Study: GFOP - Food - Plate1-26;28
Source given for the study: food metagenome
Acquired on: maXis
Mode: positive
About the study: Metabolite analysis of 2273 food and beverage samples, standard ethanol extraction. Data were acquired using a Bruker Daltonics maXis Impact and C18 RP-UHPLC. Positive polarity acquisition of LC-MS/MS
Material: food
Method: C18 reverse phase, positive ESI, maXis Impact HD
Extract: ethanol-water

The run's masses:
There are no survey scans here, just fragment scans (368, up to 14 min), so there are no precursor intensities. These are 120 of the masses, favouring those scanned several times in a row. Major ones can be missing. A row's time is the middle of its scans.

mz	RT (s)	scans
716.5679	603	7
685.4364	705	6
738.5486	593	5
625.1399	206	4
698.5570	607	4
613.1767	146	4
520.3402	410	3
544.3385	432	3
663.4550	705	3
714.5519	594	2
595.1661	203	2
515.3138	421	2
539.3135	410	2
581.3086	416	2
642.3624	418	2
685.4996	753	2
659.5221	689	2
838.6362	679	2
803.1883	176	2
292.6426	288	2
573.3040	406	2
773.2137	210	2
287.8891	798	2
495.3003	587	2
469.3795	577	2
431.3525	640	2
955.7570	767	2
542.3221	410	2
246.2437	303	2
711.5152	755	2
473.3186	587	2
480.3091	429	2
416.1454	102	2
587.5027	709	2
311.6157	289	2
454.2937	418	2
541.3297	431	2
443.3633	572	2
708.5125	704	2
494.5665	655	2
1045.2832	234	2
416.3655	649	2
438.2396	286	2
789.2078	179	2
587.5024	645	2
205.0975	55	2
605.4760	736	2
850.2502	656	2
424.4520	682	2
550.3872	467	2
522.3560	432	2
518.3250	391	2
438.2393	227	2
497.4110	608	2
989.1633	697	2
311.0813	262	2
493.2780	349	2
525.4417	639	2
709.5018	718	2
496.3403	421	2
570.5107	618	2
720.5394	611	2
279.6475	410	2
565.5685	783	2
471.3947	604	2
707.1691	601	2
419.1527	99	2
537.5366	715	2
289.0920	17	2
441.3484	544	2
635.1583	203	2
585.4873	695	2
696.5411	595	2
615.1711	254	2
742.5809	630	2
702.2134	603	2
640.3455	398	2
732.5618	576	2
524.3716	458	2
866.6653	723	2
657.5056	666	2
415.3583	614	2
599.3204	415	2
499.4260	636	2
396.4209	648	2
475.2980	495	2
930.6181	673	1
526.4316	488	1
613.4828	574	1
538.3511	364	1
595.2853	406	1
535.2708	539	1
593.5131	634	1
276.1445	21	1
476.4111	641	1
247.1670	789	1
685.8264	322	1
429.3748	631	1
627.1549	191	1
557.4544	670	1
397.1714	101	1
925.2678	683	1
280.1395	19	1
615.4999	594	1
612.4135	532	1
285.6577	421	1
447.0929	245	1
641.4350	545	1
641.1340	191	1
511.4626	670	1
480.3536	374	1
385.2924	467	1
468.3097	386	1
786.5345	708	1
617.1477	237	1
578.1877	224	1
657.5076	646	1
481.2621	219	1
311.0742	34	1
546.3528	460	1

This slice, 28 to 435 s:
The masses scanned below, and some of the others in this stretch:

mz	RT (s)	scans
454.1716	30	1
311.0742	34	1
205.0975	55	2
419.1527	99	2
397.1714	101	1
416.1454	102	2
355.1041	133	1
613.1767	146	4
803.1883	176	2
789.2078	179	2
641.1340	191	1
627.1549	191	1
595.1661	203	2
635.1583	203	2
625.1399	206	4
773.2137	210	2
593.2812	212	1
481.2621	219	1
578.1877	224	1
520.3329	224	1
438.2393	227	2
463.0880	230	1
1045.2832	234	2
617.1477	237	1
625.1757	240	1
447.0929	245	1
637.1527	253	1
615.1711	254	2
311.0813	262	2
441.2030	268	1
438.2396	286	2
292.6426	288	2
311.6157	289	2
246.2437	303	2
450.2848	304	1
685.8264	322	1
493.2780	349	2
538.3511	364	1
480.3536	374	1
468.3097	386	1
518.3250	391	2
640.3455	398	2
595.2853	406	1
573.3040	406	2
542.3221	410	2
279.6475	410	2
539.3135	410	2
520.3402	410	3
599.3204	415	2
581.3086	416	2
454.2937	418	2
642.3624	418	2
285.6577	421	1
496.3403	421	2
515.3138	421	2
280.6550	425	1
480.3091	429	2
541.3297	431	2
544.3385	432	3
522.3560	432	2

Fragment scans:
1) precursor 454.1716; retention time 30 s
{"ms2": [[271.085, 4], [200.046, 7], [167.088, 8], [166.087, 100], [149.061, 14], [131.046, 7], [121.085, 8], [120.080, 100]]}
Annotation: Best ion formula, uncertain: C21H28NO10+. This ion alone may not settle the call. Confidence 0.60.
Annotated peaks: 166.087 C9H12NO2+; 149.061 C9H9O2+; 120.080 C8H10N+

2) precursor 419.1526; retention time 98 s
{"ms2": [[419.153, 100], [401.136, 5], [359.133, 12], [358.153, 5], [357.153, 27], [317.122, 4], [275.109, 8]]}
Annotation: Likely formula C16H28O11 ([M+Na]+, ion C16H28NaO11+). Confidence 0.98.
Annotated peaks: 419.153 C16H28NaO11+ (precursor); 359.133 C16H23O9+; 357.153 C15H26NaO8+ (loss of CH2O3); 317.122 C14H21O8+; 275.109 C10H20NaO7+ (loss of C6H8O4)
Possible structures for C16H28O11 [M+Na]+ (probability): CC(O)C(C)OC1OC(COC(=O)CC(C)(O)CC(=O)O)C(O)C(O)C1O (in silico) (0.10); none of these (0.90)

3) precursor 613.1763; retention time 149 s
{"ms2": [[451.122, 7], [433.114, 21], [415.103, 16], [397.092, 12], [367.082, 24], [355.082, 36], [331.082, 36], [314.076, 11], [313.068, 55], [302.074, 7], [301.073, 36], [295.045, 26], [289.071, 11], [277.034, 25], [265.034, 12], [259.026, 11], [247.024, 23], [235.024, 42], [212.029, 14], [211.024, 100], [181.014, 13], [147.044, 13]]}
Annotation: Tentatively Hydroxysafflor Yellow A, O=C1C(=C(O)C=Cc2ccc(O)cc2)C(O)=C(C2OC(CO)C(O)C(O)C2O)C(=O)C1(O)C1OC(CO)C(O)C(O)C1O (C27H32O16, [M+H]+). Confidence 0.67.
Annotated peaks: 451.122 C21H23O11+ (loss of C6H10O5); 433.114 C21H21O10+ (loss of C6H12O6); 415.103 C21H19O9+ (loss of C6H14O7); 355.082 C19H15O7+; 331.082 C17H15O7+; 295.045 C13H11O8+; 289.071 C15H13O6+; 277.034 C13H9O7+; 265.034 C12H9O7+; 247.024 C12H7O6+; 235.024 C11H7O6+; 211.024 C9H7O6+; 181.014 C8H5O5+; 147.044 C9H7O2+
Possible structures for C27H32O16 [M+H]+ (probability): Hydroxysafflor Yellow A, O=C1C(=C(O)C=Cc2ccc(O)cc2)C(O)=C(C2OC(CO)C(O)C(O)C2O)C(=O)C1(O)C1OC(CO)C(O)C(O)C1O (0.67); O=C1C(=C(O)C=Cc2ccc(O)cc2)C(O)=C(C(O)C2OCC(O)C(O)C2O)C(=O)C1(O)C1OC(CO)C(O)C(O)C1O (0.05); O=C1C(=C(O)C=Cc2ccc(O)cc2)C(O)=C(C2OC(CO)C(O)C(O)C2O)C(=O)C1(O)C1OC(O)C(O)C(CO)C1O (0.05); none of these (0.23)

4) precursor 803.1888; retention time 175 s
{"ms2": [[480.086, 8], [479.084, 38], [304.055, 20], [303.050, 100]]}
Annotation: Likely formula C33H38O23 ([M+H]+, ion C33H39O23+). Confidence 0.97.
Annotated peaks: 303.050 C15H11O7+
Possible structures for C33H38O23 [M+H]+ (probability): Quercetin 3-gentiobioside-7-glucuronide, O=C(O)C1OC(Oc2cc(O)c3c(=O)c(OC4OC(COC5OC(CO)C(O)C(O)C5O)C(O)C(O)C4O)c(-c4ccc(O)c(O)c4)oc3c2)C(O)C(O)C1O (0.17); Quercetin 7-glucuronoside 3-sophoroside, O=C(O)C1OC(Oc2cc(O)c3c(=O)c(OC4OC(CO)C(O)C(O)C4OC4OC(CO)C(O)C(O)C4O)c(-c4ccc(O)c(O)c4)oc3c2)C(O)C(O)C1O (0.15); O=C(O)C1OC(Oc2cc(O)c3c(=O)c(OC4OC(CO)C(OC5OC(CO)C(O)C(O)C5O)C(O)C4O)c(-c4ccc(O)c(O)c4)oc3c2)C(O)C(O)C1O (in silico) (0.03); none of these (0.65)

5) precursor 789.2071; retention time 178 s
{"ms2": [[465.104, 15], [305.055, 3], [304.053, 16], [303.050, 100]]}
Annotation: Composition C33H41O22+; not identified further. Confidence 0.99.
Annotated peaks: 465.104 C21H21O12+; 303.050 C15H11O7+

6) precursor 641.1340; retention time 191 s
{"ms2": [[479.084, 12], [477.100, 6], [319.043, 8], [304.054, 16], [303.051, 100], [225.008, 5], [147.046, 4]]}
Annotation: [M+H]+ of C27H28O18; a weak lead is Quercetin 3-glucuronide-7-glucoside, O=C(O)C1OC(Oc2c(-c3ccc(O)c(O)c3)oc3cc(OC4OC(CO)C(O)C(O)C4O)cc(O)c3c2=O)C(O)C(O)C1O or something close to it. Confidence 0.53.
Annotated peaks: 479.084 C21H19O13+ (loss of C6H10O5); 303.051 C15H11O7+

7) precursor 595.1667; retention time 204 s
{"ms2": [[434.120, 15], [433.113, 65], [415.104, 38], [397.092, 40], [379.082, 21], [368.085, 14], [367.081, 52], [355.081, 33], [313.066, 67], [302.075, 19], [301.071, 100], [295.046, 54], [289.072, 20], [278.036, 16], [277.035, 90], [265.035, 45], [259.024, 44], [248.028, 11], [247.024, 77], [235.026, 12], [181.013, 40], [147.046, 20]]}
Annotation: Composition C27H31O15+; not identified further. Confidence 1.00.
Annotated peaks: 434.120 C21H22O10+•; 433.113 C21H21O10+ (loss of C6H10O5); 415.104 C21H19O9+ (loss of C6H12O6); 397.092 C21H17O8+ (loss of C6H14O7); 367.081 C20H15O7+; 355.081 C19H15O7+; 301.071 C16H13O6+; 289.072 C15H13O6+; 277.035 C13H9O7+; 265.035 C12H9O7+; 259.024 C13H7O6+; 247.024 C12H7O6+; 181.013 C8H5O5+

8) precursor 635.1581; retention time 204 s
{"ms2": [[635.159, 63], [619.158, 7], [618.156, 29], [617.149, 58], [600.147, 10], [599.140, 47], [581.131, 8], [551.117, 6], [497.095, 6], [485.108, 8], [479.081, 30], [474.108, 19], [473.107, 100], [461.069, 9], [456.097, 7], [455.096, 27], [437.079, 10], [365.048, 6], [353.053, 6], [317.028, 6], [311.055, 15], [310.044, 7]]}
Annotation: Likely formula C27H32O16 ([M+Na]+, ion C27H32NaO16+). Confidence 0.95.
Annotated peaks: 635.159 C27H32NaO16+ (precursor); 618.156 C27H31NaO15+•; 617.149 C27H30NaO15+ (loss of H2O); 497.095 C21H21O14+ (loss of C6H11NaO2); 485.108 C24H21O11+; 461.069 C19H18NaO12+ (loss of C8H14O4); 455.096 C21H20NaO10+ (loss of C6H12O6); 365.048 C14H14NaO10+; 317.028 C15H9O8+; 311.055 C17H11O6+
Possible structures for C27H32O16 [M+Na]+ (probability): Hydroxysafflor Yellow A, O=C1C(=C(O)C=Cc2ccc(O)cc2)C(O)=C(C2OC(CO)C(O)C(O)C2O)C(=O)C1(O)C1OC(CO)C(O)C(O)C1O (0.28); O=C(C=Cc1ccc(O)cc1)C1=C(O)C(C(O)C2OCC(O)C(O)C2O)=C(O)C(O)(C2OC(CO)C(O)C(O)C2O)C1=O (in silico) (0.08); O=C1C(=C(O)C=Cc2ccc(O)cc2)C(O)=C(C2OC(CO)C(O)C(O)C2O)C(=O)C1(O)C1OC(O)C(O)C(CO)C1O (0.05); none of these (0.59)

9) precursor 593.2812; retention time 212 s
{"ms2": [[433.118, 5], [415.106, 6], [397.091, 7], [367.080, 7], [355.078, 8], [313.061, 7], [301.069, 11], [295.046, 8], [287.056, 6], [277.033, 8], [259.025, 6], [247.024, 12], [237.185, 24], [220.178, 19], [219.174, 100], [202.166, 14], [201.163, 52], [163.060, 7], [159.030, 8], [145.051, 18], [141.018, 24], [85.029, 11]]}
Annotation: Likely formula C27H44O14 ([M+H]+, ion C27H45O14+). Confidence 0.77.
Annotated peaks: 295.046 C13H11O8+; 287.056 C15H11O6+; 277.033 C13H9O7+; 259.025 C13H7O6+; 247.024 C12H7O6+; 237.185 C15H25O2+; 219.174 C15H23O+; 201.163 C15H21+; 163.060 C6H11O5+; 159.030 C6H7O5+; 145.051 C6H9O4+; 141.018 C6H5O4+; 85.029 C4H5O2+

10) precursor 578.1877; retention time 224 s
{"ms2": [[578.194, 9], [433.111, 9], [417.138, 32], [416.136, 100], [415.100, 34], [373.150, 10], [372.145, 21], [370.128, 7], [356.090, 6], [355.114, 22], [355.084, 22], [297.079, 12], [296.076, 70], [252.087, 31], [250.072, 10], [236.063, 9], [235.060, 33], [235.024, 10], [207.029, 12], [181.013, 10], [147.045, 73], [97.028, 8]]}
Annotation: Best ion formula, uncertain: C27H32NO13+. Confidence 0.76.
Annotated peaks: 578.194 C27H32NO13+ (precursor); 416.136 C21H22NO8+ (loss of C6H10O5); 372.145 C20H22NO6+; 370.128 C20H20NO6+; 296.076 C13H14NO7+; 252.087 C12H14NO5+; 235.060 C12H11O5+; 235.024 C11H7O6+; 207.029 C10H7O5+; 181.013 C8H5O5+; 147.045 C9H7O2+; 97.028 C5H5O2+

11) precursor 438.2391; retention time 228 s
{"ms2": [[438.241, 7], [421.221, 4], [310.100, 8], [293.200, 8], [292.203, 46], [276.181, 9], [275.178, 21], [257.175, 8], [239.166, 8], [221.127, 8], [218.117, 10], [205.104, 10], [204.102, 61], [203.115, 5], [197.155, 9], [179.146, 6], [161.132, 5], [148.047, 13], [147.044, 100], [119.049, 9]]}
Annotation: [M+H]+ of C25H31N3O4. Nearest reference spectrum Dicoumaroyl Spermidine, O=C(C=Cc1ccc(O)cc1)NCCCCNCCCNC(=O)C=Cc1ccc(O)cc1; the fit is partial, so an isomer is as likely.
Annotated peaks: 438.241 C25H32N3O4+ (precursor); 292.203 C16H26N3O2+ (loss of C9H6O2); 204.102 C12H14NO2+; 147.044 C9H7O2+; 119.049 C8H7O+

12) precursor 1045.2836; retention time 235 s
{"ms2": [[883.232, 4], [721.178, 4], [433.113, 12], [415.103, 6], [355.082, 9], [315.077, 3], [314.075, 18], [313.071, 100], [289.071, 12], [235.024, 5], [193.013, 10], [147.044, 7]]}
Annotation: Likely formula C48H52O26 ([M+H]+, ion C48H53O26+). Confidence 0.92.
Annotated peaks: 721.178 C36H33O16+; 433.113 C21H21O10+; 415.103 C21H19O9+; 355.082 C19H15O7+; 313.071 C17H13O6+; 289.071 C15H13O6+; 235.024 C11H7O6+; 193.013 C9H5O5+; 147.044 C9H7O2+
Possible structures for C48H52O26 [M+H]+ (probability): O=C(C=Cc1ccc(O)cc1)C1=C(O)C2=C(OC(C(O)C(O)C(O)CO)C2C2=C(O)C(=C(O)C=Cc3ccc(O)cc3)C(=O)C(O)(C3OC(CO)C(O)C(O)C3O)C2=O)C(O)(C2OC(CO)C(O)C(O)C2O)C1=O (0.44); O=C1C(=C(O)C=Cc2ccc(O)cc2)C(O)=C(C2C3=C(OC2C(O)C(O)C(O)CO)C(=C(O)C=Cc2ccc(O)cc2)C(=O)C(O)(C2OC(CO)C(O)C(O)C2O)C3=O)C(=O)C1(O)C1OC(CO)C(O)C(O)C1O (0.12); none of these (0.44)

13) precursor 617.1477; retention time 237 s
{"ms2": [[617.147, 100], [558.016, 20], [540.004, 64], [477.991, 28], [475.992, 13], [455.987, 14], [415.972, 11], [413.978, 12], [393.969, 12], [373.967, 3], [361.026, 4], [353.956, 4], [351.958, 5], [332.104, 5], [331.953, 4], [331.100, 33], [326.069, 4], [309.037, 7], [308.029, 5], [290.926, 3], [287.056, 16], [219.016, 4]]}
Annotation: Composition C27H30NaO15+; not identified further. Some main peaks are unassigned, so the spectrum may be mixed.

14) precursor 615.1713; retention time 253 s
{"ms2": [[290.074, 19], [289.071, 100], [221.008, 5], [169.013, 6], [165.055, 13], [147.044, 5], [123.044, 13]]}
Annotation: Best ion formula, uncertain: C30H31O14+. Confidence 0.89.
Annotated peaks: 289.071 C15H13O6+; 169.013 C7H5O5+; 165.055 C9H9O3+; 147.044 C9H7O2+; 123.044 C7H7O2+

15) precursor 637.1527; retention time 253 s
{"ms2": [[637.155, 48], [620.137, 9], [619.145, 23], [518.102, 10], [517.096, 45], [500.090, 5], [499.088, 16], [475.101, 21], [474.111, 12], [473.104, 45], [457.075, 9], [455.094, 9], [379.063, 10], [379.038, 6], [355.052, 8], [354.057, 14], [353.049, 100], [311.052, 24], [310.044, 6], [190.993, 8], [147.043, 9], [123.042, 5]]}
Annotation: Likely O=C(O)CC(C1=C(O)C(=C(O)C=Cc2ccc(O)cc2)C(=O)C(O)(C2OC(CO)C(O)C(O)C2O)C1=O)c1ccc(O)cc1 (C30H30O14, [M+Na]+). Confidence 0.81.
Annotated peaks: 637.155 C30H30NaO14+ (precursor); 499.088 C24H19O12+ (loss of C6H11NaO2); 473.104 C21H22NaO11+ (loss of C9H8O3); 455.094 C21H20NaO10+ (loss of C9H10O4); 379.063 C15H16NaO10+; 311.052 C15H12NaO6+; 147.043 C9H7O2+; 123.042 C5H8NaO2+
Possible structures for C30H30O14 [M+Na]+ (probability): O=C(O)CC(C1=C(O)C(=C(O)C=Cc2ccc(O)cc2)C(=O)C(O)(C2OC(CO)C(O)C(O)C2O)C1=O)c1ccc(O)cc1 (0.81); none of these (0.19)

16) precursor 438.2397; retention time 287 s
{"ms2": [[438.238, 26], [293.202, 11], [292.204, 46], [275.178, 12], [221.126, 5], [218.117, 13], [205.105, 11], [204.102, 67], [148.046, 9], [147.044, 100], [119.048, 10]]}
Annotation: Level 3: C25H31N3O4 | [M+H]+ | Dicoumaroyl Spermidine or isomer | c1(O)ccc(C=CC(=O)NCCCNCCCCNC(=O)C=Cc2ccc(O)cc2)cc1.
Annotated peaks: 438.238 C25H32N3O4+ (precursor); 293.202 C20H25N2+ (loss of C5H7NO4); 292.204 C18H28O3+•; 204.102 C12H14NO2+; 147.044 C9H7O2+; 119.048 C8H7O+

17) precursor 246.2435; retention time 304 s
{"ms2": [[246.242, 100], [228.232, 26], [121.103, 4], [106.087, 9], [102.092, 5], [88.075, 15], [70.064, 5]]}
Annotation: Composition C14H32NO2+; not identified further. Confidence 1.00.
Annotated peaks: 246.242 C14H32NO2+ (precursor); 228.232 C14H30NO+ (loss of H2O)

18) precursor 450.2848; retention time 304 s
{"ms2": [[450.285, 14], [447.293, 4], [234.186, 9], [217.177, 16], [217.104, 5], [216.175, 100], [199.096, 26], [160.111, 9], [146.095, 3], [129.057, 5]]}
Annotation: Best ion formula, uncertain: C25H40NO6+. Confidence 0.72.
Annotated peaks: 450.285 C25H40NO6+ (precursor); 234.186 C15H24NO+; 216.175 C15H22N+; 199.096 C10H15O4+

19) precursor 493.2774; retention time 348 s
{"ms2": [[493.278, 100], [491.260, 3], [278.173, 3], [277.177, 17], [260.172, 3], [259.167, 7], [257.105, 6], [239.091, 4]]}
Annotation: Best ion formula, uncertain: C25H42NaO8+. Confidence 0.72.
Annotated peaks: 493.278 C25H42NaO8+ (precursor); 277.177 C15H26NaO3+; 259.167 C15H24NaO2+; 239.091 C12H15O5+

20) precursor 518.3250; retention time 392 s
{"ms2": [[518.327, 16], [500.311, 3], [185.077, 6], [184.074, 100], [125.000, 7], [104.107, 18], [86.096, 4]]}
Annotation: lysophosphatidylcholine; LPC 18:3; C26H48NO7P; [M+H]+.
Annotated peaks: 518.327 C26H49NO7P+ (precursor); 184.074 C5H15NO4P+; 125.000 C2H6O4P+; 104.107 C5H14NO+; 86.096 C5H12N+

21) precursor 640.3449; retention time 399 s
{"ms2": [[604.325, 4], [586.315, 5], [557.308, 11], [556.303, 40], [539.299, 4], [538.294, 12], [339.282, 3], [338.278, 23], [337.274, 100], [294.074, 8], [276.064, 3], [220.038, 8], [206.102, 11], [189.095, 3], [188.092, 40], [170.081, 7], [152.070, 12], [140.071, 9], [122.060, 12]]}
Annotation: Likely formula C29H54NO12P ([M+H]+, ion C29H55NO12P+). Confidence 0.98.
Annotated peaks: 586.315 C29H49NO9P+ (loss of 3 H2O); 556.303 C28H47NO8P+; 538.294 C28H45NO7P+; 337.274 C21H37O3+; 294.074 C10H17NO7P+; 206.102 C8H16NO5+; 188.092 C8H14NO4+; 170.081 C8H12NO3+; 152.070 C8H10NO2+; 140.071 C7H10NO2+; 122.060 C7H8NO+
Possible structures for C29H54NO12P [M+H]+ (probability): CCCCCC=CCC=CCCCCCCCC(=O)OCC(O)COP(=O)(O)OCCNCC1(O)OCC(O)C(O)C1O (0.44); CCCCCC=CCC=CCCCCCCCC(=O)OC(CO)COP(=O)(O)OCCNCC1(O)OCC(O)C(O)C1O (0.27); Hexosyl LPE 18:2, CCCCCC=CCC=CCCCCCCCC(=O)OC(CO)COP(=O)(O)OCCNC1OC(CO)C(O)C(O)C1O (0.06); none of these (0.23)

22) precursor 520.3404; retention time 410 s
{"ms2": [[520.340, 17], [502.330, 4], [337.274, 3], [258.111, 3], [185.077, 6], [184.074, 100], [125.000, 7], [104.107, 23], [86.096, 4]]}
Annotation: Level 3: LPC 18:2 | C26H50NO7P | [M+H]+.
Annotated peaks: 520.340 C26H51NO7P+ (precursor); 502.330 C26H49NO6P+ (loss of H2O); 184.074 C5H15NO4P+; 125.000 C2H6O4P+; 104.107 C5H14NO+; 86.096 C5H12N+

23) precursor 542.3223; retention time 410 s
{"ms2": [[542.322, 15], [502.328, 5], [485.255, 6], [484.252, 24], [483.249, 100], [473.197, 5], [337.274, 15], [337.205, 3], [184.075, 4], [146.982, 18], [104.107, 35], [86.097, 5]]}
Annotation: Elutes with scan 22, and together they fit one molecule, C26H50NO7P, as [M+H]+ there and [M+Na]+ here. The ion is then C26H50NNaO7P+.
Annotated peaks: 483.249 C23H41NaO7P+ (loss of C3H9N); 337.274 C21H37O3+; 146.982 C2H5NaO4P+; 104.107 C5H14NO+; 86.097 C5H12N+

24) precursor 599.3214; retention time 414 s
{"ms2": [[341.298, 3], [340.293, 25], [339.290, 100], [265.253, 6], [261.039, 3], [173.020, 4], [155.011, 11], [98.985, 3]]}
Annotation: Likely formula C27H51O12P ([M+H]+, ion C27H52O12P+). Confidence 0.99. Likely class: Glycerophospholipids.
Annotated peaks: 339.290 C21H39O3+; 265.253 C18H33O+; 155.011 C3H8O5P+

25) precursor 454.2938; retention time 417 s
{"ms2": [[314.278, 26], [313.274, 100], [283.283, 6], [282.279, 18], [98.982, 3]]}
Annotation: Lipid: LPE 16:0 (C21H44NO7P, [M+H]+).
Annotated peaks: 313.274 C19H37O3+ (loss of C2H8NO4P); 282.279 C18H36NO+ (loss of C3H9O6P)

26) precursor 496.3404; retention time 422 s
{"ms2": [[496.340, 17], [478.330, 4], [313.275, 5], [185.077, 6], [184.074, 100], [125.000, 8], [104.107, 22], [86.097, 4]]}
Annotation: lysophosphatidylcholine; LPC 16:0; C24H50NO7P; [M+H]+. The spectrum gives chain length, not branching or attachment site.
Annotated peaks: 496.340 C24H51NO7P+ (precursor); 478.330 C24H49NO6P+ (loss of H2O); 313.275 C19H37O3+ (loss of C5H14NO4P); 184.074 C5H15NO4P+; 125.000 C2H6O4P+; 104.107 C5H14NO+; 86.097 C5H12N+

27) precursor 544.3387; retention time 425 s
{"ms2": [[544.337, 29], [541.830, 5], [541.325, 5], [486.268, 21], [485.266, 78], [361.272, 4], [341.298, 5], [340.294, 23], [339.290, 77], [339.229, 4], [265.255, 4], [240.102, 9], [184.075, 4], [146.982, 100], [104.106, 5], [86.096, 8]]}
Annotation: Likely formula C26H52NO7P ([M+Na]+, ion C26H52NNaO7P+). Confidence 0.96. Likely class: Glycerophospholipids.
Annotated peaks: 544.337 C26H52NNaO7P+ (precursor); 361.272 C21H38NaO3+ (loss of C5H14NO4P); 339.290 C21H39O3+; 146.982 C2H5NaO4P+; 104.106 C5H14NO+; 86.096 C5H12N+

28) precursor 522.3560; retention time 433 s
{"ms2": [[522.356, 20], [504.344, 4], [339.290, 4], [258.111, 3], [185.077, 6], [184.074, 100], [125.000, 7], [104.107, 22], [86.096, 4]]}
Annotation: Comes out with scan 27, and together they fit one molecule, C26H52NO7P, as [M+Na]+ there and [M+H]+ here. Lipid: LPC 18:1 (C26H52NO7P, [M+H]+). The chain is known only by its carbons and double bonds.
Annotated peaks: 522.356 C26H53NO7P+ (precursor); 504.344 C26H51NO6P+ (loss of H2O); 184.074 C5H15NO4P+; 125.000 C2H6O4P+; 104.107 C5H14NO+

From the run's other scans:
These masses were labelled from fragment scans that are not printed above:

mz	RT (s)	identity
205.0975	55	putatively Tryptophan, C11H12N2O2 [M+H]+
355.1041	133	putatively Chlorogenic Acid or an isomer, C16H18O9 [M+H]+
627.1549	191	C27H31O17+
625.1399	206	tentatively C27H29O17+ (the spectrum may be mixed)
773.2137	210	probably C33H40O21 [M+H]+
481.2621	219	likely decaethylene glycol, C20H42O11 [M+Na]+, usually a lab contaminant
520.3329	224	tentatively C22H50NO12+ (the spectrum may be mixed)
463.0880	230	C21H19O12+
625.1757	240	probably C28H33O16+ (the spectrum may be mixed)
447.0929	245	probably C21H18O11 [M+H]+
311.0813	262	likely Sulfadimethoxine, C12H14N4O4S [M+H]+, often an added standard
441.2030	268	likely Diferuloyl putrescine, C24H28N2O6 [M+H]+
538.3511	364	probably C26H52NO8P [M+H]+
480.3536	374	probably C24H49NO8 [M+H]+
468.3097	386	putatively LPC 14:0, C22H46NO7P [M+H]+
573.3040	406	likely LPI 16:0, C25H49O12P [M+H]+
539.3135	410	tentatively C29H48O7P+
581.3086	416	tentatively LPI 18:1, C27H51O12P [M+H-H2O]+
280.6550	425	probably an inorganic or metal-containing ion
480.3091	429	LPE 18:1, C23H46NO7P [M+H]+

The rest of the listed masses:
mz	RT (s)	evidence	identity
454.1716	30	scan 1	tentatively C21H28NO10+
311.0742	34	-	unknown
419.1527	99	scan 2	probably C16H28O11 [M+Na]+
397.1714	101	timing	probably [M+H]+ of the molecule that gives 419.1527 (C16H28O11)
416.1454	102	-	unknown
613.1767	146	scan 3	tentatively Hydroxysafflor Yellow A, C27H32O16 [M+H]+
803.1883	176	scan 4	probably C33H38O23 [M+H]+
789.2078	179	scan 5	C33H41O22+
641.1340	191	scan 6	tentatively Quercetin 3-glucuronide-7-glucoside or an isomer, C27H28O18 [M+H]+
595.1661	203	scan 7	C27H31O15+
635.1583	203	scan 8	probably C27H32O16 [M+Na]+
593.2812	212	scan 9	probably C27H44O14 [M+H]+
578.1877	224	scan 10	tentatively C27H32NO13+
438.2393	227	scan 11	tentatively Dicoumaroyl Spermidine or an isomer, C25H31N3O4 [M+H]+
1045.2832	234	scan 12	probably C48H52O26 [M+H]+
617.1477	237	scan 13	probably C27H30NaO15+ (the spectrum may be mixed)
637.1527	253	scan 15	likely O=C(O)CC(C1=C(O)C(=C(O)C=Cc2ccc(O)cc2)C(=O)C(O)(C2OC(CO)C(O)C(O)C2O)C1=O)c1ccc(O)cc1, C30H30O14 [M+Na]+
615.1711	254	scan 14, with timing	probably [M+H]+ of the molecule that gives 637.1527 (C30H30O14)
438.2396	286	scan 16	tentatively Dicoumaroyl Spermidine or an isomer, C25H31N3O4 [M+H]+
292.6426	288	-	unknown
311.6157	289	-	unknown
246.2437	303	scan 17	C14H32NO2+
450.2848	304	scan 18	tentatively C25H40NO6+
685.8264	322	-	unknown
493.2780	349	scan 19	tentatively C25H42NaO8+
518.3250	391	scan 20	LPC 18:3, C26H48NO7P [M+H]+
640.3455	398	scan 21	probably C29H54NO12P [M+H]+
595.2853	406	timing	probably [M+Na]+ of the molecule that gives 573.3040 (likely LPI 16:0)
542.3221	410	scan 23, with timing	probably [M+Na]+ of the molecule that gives 520.3402 (LPC 18:2)
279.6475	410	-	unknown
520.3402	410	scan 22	LPC 18:2, C26H50NO7P [M+H]+
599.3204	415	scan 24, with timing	probably [M+H]+ of the molecule that gives 581.3086 (tentatively LPI 18:1)
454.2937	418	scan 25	LPE 16:0, C21H44NO7P [M+H]+
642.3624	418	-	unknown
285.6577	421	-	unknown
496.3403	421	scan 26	LPC 16:0, C24H50NO7P [M+H]+
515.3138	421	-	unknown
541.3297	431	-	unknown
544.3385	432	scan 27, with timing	probably [M+Na]+ of the molecule that gives 522.3560 (LPC 18:1)
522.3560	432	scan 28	LPC 18:1, C26H52NO7P [M+H]+

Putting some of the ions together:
- At 99 s, 2 masses probably come from one molecule, C16H28O11: 419.1527 [M+Na]+ and 397.1714 [M+H]+.
- At 253 s, 2 masses probably come from one molecule, likely O=C(O)CC(C1=C(O)C(=C(O)C=Cc2ccc(O)cc2)C(=O)C(O)(C2OC(CO)C(O)C(O)C2O)C1=O)c1ccc(O)cc1 (C30H30O14): 637.1527 [M+Na]+ and 615.1711 [M+H]+.
- At 406 s, 2 masses probably come from one molecule, likely LPI 16:0 (C25H49O12P): 573.3040 [M+H]+ and 595.2853 [M+Na]+.
- At 410 s, 2 masses probably come from one molecule, LPC 18:2 (C26H50NO7P): 520.3402 [M+H]+ and 542.3221 [M+Na]+.
- At 416 s, 2 masses probably come from one molecule, tentatively LPI 18:1 (C27H51O12P): 581.3086 [M+H-H2O]+ and 599.3204 [M+H]+.
- At 432 s, 2 masses probably come from one molecule, LPC 18:1 (C26H52NO7P): 522.3560 [M+H]+ and 544.3385 [M+Na]+.